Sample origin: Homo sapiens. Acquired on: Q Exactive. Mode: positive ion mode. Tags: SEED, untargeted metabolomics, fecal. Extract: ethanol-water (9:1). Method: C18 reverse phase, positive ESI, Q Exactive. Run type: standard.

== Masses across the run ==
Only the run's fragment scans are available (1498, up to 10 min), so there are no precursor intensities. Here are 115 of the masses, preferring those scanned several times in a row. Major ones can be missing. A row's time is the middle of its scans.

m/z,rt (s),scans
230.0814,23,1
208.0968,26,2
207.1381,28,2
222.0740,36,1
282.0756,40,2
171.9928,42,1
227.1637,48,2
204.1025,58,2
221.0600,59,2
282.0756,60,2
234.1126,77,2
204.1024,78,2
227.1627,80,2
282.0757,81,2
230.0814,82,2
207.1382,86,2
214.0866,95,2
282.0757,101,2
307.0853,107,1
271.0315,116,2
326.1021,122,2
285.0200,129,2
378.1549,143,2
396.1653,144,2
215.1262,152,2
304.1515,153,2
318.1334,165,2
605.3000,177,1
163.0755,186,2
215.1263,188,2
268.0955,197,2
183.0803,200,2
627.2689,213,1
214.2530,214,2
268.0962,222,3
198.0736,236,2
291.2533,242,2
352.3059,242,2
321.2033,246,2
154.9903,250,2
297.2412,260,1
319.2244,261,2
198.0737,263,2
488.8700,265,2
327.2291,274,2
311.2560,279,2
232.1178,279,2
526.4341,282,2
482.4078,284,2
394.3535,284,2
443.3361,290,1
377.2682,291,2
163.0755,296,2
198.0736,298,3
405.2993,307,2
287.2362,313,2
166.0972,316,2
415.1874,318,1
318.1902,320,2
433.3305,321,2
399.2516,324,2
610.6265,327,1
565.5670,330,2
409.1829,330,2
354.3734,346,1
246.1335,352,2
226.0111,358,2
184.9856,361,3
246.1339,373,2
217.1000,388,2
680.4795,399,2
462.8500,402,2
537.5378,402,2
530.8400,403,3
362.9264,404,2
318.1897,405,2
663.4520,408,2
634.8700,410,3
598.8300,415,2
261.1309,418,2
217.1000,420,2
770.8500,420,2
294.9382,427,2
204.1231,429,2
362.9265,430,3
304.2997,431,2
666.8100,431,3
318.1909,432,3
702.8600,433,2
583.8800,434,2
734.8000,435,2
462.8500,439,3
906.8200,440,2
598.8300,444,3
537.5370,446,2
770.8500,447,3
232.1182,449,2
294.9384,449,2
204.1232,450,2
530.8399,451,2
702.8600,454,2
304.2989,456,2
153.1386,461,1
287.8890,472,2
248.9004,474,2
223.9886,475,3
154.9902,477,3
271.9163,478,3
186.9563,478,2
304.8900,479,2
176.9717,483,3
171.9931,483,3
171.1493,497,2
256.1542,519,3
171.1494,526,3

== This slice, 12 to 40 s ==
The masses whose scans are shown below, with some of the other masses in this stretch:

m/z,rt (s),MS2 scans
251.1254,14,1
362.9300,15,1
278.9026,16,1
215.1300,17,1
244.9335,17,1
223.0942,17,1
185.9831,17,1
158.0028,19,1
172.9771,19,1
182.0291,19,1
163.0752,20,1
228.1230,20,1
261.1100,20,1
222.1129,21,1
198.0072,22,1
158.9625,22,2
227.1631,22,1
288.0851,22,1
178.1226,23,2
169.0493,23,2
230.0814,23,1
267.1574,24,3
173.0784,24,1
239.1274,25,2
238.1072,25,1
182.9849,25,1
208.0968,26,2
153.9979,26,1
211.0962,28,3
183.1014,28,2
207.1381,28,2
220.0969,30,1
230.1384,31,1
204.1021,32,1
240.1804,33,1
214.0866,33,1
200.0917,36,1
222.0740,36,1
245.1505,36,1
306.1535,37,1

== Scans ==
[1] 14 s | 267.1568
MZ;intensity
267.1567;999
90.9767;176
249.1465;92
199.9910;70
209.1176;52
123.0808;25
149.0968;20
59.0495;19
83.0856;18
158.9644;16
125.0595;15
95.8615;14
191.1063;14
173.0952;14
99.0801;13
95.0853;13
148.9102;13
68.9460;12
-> Tentative composition C13H24NaO4+. The call may need more than this one scan.

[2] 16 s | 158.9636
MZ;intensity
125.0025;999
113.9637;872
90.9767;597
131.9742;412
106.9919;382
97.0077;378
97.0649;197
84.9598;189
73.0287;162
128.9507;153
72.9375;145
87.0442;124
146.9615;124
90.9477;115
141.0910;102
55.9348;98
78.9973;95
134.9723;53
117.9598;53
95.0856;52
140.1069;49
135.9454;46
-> Reads as salt cluster ion.

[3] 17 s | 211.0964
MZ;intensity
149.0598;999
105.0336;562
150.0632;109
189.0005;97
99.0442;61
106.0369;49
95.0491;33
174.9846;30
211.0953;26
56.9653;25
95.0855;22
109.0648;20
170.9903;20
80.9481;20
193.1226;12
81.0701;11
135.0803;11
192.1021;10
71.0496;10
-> Tentatively 2-(2-Hydroxyethoxy)ethyl benzoate, O=C(OCCOCCO)c1ccccc1 or a related isomer (C11H14O4, [M+H]+). Class: Benzene and substituted derivatives.
Structure candidates for C11H14O4 [M+H]+, most likely first: 2-(2-Hydroxyethoxy)ethyl benzoate, O=C(OCCOCCO)c1ccccc1: 0.44; something else: 0.56
Fragment ions: m/z 99.0442 C5H7O2+; m/z 105.0336 C7H5O+; m/z 149.0598 C9H9O2+; m/z 211.0953 C11H15O4+ (precursor)

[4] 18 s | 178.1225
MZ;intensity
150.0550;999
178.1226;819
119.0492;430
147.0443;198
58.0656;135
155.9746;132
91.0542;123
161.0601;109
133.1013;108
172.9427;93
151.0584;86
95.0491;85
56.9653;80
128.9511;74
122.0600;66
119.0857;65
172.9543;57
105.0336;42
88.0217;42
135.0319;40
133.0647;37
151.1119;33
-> Likely formula C11H15NO ([M+H]+, ion C11H16NO+).

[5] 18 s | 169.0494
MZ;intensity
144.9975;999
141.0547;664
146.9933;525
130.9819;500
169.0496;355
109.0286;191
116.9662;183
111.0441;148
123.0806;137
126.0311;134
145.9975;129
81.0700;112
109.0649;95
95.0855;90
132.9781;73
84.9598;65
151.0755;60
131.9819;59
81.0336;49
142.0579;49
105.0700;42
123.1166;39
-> Likely formula C8H8O4 ([M+H]+, ion C8H9O4+). Some main peaks are unassigned, so the spectrum may be mixed.

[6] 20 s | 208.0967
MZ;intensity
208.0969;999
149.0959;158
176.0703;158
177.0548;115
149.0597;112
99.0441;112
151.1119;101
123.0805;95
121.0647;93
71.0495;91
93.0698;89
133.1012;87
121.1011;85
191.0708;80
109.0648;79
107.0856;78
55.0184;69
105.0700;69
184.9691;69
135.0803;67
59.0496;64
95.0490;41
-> Likely formula C11H13NO3 ([M+H]+, ion C11H14NO3+).
Fragment ions: m/z 55.0184 C3H3O+; m/z 59.0496 C3H7O+; m/z 71.0495 C4H7O+; m/z 93.0698 C7H9+; m/z 95.0490 C6H7O+; m/z 99.0441 C5H7O2+; m/z 105.0700 C8H9+; m/z 107.0856 C8H11+; m/z 109.0648 C7H9O+; m/z 121.0647 C8H9O+; m/z 121.1011 C9H13+; m/z 123.0805 C8H11O+; m/z 133.1012 C10H13+; m/z 135.0803 C9H11O+; m/z 149.0597 C9H9O2+; m/z 149.0959 C10H13O+; m/z 176.0703 C10H10NO2+; m/z 177.0548 C10H9O3+; m/z 191.0708 C11H11O3+; m/z 208.0969 C11H14NO3+ (precursor)

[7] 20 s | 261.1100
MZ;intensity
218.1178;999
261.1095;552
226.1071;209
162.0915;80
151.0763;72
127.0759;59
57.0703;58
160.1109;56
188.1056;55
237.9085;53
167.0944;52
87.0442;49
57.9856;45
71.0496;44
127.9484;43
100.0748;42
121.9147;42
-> The ion is C13H18NaO4+. This ion alone may not settle the call.

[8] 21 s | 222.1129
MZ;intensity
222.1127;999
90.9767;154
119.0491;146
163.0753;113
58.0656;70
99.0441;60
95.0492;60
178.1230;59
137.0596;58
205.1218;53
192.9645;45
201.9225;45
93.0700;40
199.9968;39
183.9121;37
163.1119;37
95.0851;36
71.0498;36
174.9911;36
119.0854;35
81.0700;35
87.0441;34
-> Likely formula C12H15NO3 ([M+H]+, ion C12H16NO3+).
Fragment ions: m/z 58.0656 C3H8N+; m/z 71.0498 C4H7O+; m/z 81.0700 C6H9+; m/z 87.0441 C4H7O2+; m/z 93.0700 C7H9+; m/z 95.0492 C6H7O+; m/z 95.0851 C7H11+; m/z 99.0441 C5H7O2+; m/z 119.0491 C8H7O+; m/z 119.0854 C9H11+; m/z 137.0596 C8H9O2+; m/z 163.0753 C10H11O2+; m/z 163.1119 C11H15O+; m/z 178.1230 C11H16NO+; m/z 222.1127 C12H16NO3+ (precursor)

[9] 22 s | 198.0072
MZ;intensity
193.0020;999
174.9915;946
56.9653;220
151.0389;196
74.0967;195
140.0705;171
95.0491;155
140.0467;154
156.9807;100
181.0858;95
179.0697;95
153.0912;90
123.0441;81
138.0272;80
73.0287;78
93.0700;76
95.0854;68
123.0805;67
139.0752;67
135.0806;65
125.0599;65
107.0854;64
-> Reads as metal adduct ion.

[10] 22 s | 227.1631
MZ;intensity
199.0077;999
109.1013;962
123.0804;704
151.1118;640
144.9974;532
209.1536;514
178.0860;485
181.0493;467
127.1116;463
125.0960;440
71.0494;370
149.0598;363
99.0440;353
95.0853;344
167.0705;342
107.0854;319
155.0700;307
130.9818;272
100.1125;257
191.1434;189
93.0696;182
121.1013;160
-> Likely formula C13H22O3 ([M+H]+, ion C13H23O3+).
Fragment ions: m/z 71.0494 C4H7O+; m/z 93.0696 C7H9+; m/z 95.0853 C7H11+; m/z 99.0440 C5H7O2+; m/z 107.0854 C8H11+; m/z 109.1013 C8H13+; m/z 121.1013 C9H13+; m/z 123.0804 C8H11O+; m/z 125.0960 C8H13O+; m/z 127.1116 C8H15O+; m/z 151.1118 C10H15O+; m/z 155.0700 C8H11O3+; m/z 191.1434 C13H19O+; m/z 209.1536 C13H21O2+

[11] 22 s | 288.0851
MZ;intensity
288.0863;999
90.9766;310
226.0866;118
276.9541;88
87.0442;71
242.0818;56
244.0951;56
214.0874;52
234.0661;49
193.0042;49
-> Precursor loses CO2 to 244.0951. Fragments with one fitting formula: 87.0442 C4H7O2+.

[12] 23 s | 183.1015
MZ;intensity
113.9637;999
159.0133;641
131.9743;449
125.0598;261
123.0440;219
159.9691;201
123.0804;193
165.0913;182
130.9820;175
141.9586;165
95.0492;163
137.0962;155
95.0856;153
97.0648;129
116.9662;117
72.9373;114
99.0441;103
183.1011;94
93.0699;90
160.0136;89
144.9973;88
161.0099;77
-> Likely formula C10H14O3 ([M+H]+, ion C10H15O3+). Some main peaks are unassigned, so the spectrum may be mixed.

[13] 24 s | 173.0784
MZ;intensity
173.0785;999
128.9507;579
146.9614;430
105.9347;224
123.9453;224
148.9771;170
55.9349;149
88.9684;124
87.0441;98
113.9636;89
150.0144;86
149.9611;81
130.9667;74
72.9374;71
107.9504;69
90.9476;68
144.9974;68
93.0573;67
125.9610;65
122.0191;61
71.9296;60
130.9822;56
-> Tentative composition C6H14NaO4+. This scan alone may not settle the call. Some main peaks are unassigned, so the spectrum may be mixed.

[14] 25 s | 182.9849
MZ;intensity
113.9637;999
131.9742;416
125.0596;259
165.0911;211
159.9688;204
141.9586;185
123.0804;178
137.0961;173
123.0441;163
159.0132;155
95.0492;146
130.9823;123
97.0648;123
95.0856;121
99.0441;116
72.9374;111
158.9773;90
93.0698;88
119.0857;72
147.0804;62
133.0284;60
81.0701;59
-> Probably not a sample metabolite as such: iron adduct ion, FeC5H7N2O2+.

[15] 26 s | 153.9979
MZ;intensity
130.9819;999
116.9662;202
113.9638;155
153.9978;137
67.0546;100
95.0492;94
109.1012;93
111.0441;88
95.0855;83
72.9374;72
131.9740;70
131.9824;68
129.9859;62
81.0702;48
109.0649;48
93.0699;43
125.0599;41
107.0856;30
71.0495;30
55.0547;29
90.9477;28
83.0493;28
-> Reads as inorganic or metal-containing ion. This scan alone may not settle the call.

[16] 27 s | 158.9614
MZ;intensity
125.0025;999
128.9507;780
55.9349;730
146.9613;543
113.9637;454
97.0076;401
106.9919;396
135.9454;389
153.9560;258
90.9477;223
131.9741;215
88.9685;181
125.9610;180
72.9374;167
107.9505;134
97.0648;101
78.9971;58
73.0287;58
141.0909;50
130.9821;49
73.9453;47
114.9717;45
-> Reads as salt cluster ion.

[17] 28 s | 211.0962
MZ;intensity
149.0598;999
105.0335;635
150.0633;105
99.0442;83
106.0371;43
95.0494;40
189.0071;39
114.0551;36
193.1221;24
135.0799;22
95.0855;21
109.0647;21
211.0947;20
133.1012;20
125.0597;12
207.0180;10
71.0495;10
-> Tentatively 2-(2-Hydroxyethoxy)ethyl benzoate, O=C(OCCOCCO)c1ccccc1 or a related isomer (C11H14O4, [M+H]+).
Structure candidates for C11H14O4 [M+H]+, most likely first: 2-(2-Hydroxyethoxy)ethyl benzoate, O=C(OCCOCCO)c1ccccc1: 0.44; something else: 0.56
Fragment ions: m/z 99.0442 C5H7O2+; m/z 105.0335 C7H5O+; m/z 149.0598 C9H9O2+; m/z 211.0947 C11H15O4+ (precursor)

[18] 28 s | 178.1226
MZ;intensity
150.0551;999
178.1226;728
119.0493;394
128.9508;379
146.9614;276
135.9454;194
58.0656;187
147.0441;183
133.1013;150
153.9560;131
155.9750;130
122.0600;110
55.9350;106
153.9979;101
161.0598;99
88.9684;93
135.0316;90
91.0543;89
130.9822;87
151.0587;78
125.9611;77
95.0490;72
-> Likely formula C11H15NO ([M+H]+, ion C11H16NO+). Some main peaks are unassigned, so the spectrum may be mixed.

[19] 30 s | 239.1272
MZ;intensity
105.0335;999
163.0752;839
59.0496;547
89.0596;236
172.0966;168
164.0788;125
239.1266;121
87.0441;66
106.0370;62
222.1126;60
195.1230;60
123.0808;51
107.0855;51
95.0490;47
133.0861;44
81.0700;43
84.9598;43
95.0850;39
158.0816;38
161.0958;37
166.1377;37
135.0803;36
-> Likely formula C13H18O4 ([M+H]+, ion C13H19O4+).
Fragment ions: m/z 59.0496 C3H7O+; m/z 81.0700 C6H9+; m/z 87.0441 C4H7O2+; m/z 89.0596 C4H9O2+; m/z 95.0490 C6H7O+; m/z 105.0335 C7H5O+; m/z 107.0855 C8H11+; m/z 123.0808 C8H11O+; m/z 133.0861 C6H13O3+; m/z 163.0752 C10H11O2+; m/z 239.1266 C13H19O4+ (precursor)

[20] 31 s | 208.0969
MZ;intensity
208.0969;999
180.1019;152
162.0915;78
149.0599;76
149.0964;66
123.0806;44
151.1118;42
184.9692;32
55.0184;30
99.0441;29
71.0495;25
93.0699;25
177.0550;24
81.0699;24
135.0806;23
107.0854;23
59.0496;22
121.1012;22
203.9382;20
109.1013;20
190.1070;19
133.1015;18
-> Likely formula C11H13NO3 ([M+H]+, ion C11H14NO3+).
Fragment ions: m/z 55.0184 C3H3O+; m/z 59.0496 C3H7O+; m/z 71.0495 C4H7O+; m/z 81.0699 C6H9+; m/z 93.0699 C7H9+; m/z 99.0441 C5H7O2+; m/z 107.0854 C8H11+; m/z 109.1013 C8H13+; m/z 121.1012 C9H13+; m/z 123.0806 C8H11O+; m/z 133.1015 C10H13+; m/z 135.0806 C9H11O+; m/z 149.0599 C9H9O2+; m/z 149.0964 C10H13O+; m/z 162.0915 C10H12NO+; m/z 177.0550 C10H9O3+; m/z 180.1019 C10H14NO2+; m/z 208.0969 C11H14NO3+ (precursor)

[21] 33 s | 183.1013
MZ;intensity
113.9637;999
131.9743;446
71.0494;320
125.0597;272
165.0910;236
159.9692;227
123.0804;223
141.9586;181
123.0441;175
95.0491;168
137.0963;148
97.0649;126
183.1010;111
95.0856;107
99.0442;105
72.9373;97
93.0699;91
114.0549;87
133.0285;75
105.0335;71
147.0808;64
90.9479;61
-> Likely formula C10H14O3 ([M+H]+, ion C10H15O3+).
Fragment ions: m/z 71.0494 C4H7O+; m/z 93.0699 C7H9+; m/z 95.0491 C6H7O+; m/z 95.0856 C7H11+; m/z 97.0649 C6H9O+; m/z 99.0442 C5H7O2+; m/z 105.0335 C7H5O+; m/z 123.0441 C7H7O2+; m/z 123.0804 C8H11O+; m/z 125.0597 C7H9O2+; m/z 137.0963 C9H13O+; m/z 147.0808 C10H11O+; m/z 165.0910 C10H13O2+; m/z 183.1010 C10H15O3+ (precursor)

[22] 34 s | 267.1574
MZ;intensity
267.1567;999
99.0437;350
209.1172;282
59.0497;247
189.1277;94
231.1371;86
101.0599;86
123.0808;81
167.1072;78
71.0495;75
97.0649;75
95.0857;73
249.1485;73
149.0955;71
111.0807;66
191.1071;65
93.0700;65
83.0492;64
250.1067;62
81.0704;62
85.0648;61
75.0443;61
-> Tentative formulas, best first: C15H23O4+, score 0.76. Under C15H23O4+: peaks explained: 249.1485 C15H21O3+, 231.1371 C15H19O2+, 209.1172 C12H17O3+, 191.1071 C12H15O2+, 189.1277 C13H17O+, 167.1072 C10H15O2+, 149.0955 C10H13O+, 123.0808 C8H11O+, 111.0807 C7H11O+, 101.0599 C5H9O2+, 99.0437 C5H7O2+, 97.0649 C6H9O+, 95.0857 C7H11+, 93.0700 C7H9+, 85.0648 C5H9O+, 83.0492 C5H7O+, 81.0704 C6H9+, 75.0443 C3H7O2+, 71.0495 C4H7O+, 59.0497 C3H7O+. Precursor loses 2 H2O to 231.1371.

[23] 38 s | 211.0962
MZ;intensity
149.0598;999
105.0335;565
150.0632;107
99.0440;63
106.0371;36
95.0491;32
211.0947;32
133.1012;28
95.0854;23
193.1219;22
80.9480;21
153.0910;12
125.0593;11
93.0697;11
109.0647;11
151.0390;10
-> Tentatively 2-(2-Hydroxyethoxy)ethyl benzoate, O=C(OCCOCCO)c1ccccc1 or a related isomer (C11H14O4, [M+H]+).
Structure candidates for C11H14O4 [M+H]+, most likely first: 2-(2-Hydroxyethoxy)ethyl benzoate, O=C(OCCOCCO)c1ccccc1: 0.44; something else: 0.56
Fragment ions: m/z 99.0440 C5H7O2+; m/z 105.0335 C7H5O+; m/z 149.0598 C9H9O2+; m/z 211.0947 C11H15O4+ (precursor)

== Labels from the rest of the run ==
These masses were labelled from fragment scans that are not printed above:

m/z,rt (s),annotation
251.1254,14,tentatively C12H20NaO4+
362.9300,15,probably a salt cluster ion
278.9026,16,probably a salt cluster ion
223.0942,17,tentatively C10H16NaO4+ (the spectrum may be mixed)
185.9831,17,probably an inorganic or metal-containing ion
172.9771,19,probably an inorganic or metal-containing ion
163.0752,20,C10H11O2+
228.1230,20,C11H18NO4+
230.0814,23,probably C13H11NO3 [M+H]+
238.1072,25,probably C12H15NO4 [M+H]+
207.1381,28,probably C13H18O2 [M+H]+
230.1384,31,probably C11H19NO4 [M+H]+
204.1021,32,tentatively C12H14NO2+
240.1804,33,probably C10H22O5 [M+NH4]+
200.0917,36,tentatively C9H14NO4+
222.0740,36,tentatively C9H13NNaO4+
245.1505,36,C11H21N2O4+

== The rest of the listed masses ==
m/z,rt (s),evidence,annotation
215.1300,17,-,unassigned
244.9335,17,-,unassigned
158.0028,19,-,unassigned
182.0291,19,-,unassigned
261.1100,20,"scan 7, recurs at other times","probably C13H18NaO4+ (perhaps background, or a peak's tail)"
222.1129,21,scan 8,probably C12H15NO3 [M+H]+
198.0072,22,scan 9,probably a metal adduct ion
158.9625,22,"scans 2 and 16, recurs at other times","probably a salt cluster ion (perhaps background, or a peak's tail)"
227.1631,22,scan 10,probably C13H22O3 [M+H]+
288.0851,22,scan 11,unassigned
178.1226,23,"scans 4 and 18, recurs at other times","probably C11H15NO [M+H]+ (perhaps background, or a peak's tail)"
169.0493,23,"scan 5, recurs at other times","probably C8H8O4 [M+H]+ (the spectrum may be mixed) (perhaps background, or a peak's tail)"
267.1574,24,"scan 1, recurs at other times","tentatively C13H24NaO4+ (perhaps background, or a peak's tail)"
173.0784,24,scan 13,tentatively C6H14NaO4+ (the spectrum may be mixed)
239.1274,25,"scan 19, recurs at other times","probably C13H18O4 [M+H]+ (perhaps background, or a peak's tail)"
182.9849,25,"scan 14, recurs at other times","probably an iron adduct ion (perhaps background, or a peak's tail)"
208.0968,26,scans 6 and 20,probably C11H13NO3 [M+H]+
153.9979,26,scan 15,probably an inorganic or metal-containing ion
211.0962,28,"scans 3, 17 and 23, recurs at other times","tentatively 2-(2-Hydroxyethoxy)ethyl benzoate or an isomer, C11H14O4 [M+H]+, usually a lab contaminant (perhaps background, or a peak's tail)"
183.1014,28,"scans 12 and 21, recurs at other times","probably C10H14O3 [M+H]+ (the spectrum may be mixed) (perhaps background, or a peak's tail)"
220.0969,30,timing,probably [M+H-H2O]+ of the molecule that gives 238.1072 (C12H15NO4)
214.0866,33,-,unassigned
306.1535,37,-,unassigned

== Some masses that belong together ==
- At 25 s, 2 masses probably come from one molecule, C12H15NO4: 238.1072 [M+H]+ and 220.0969 [M+H-H2O]+.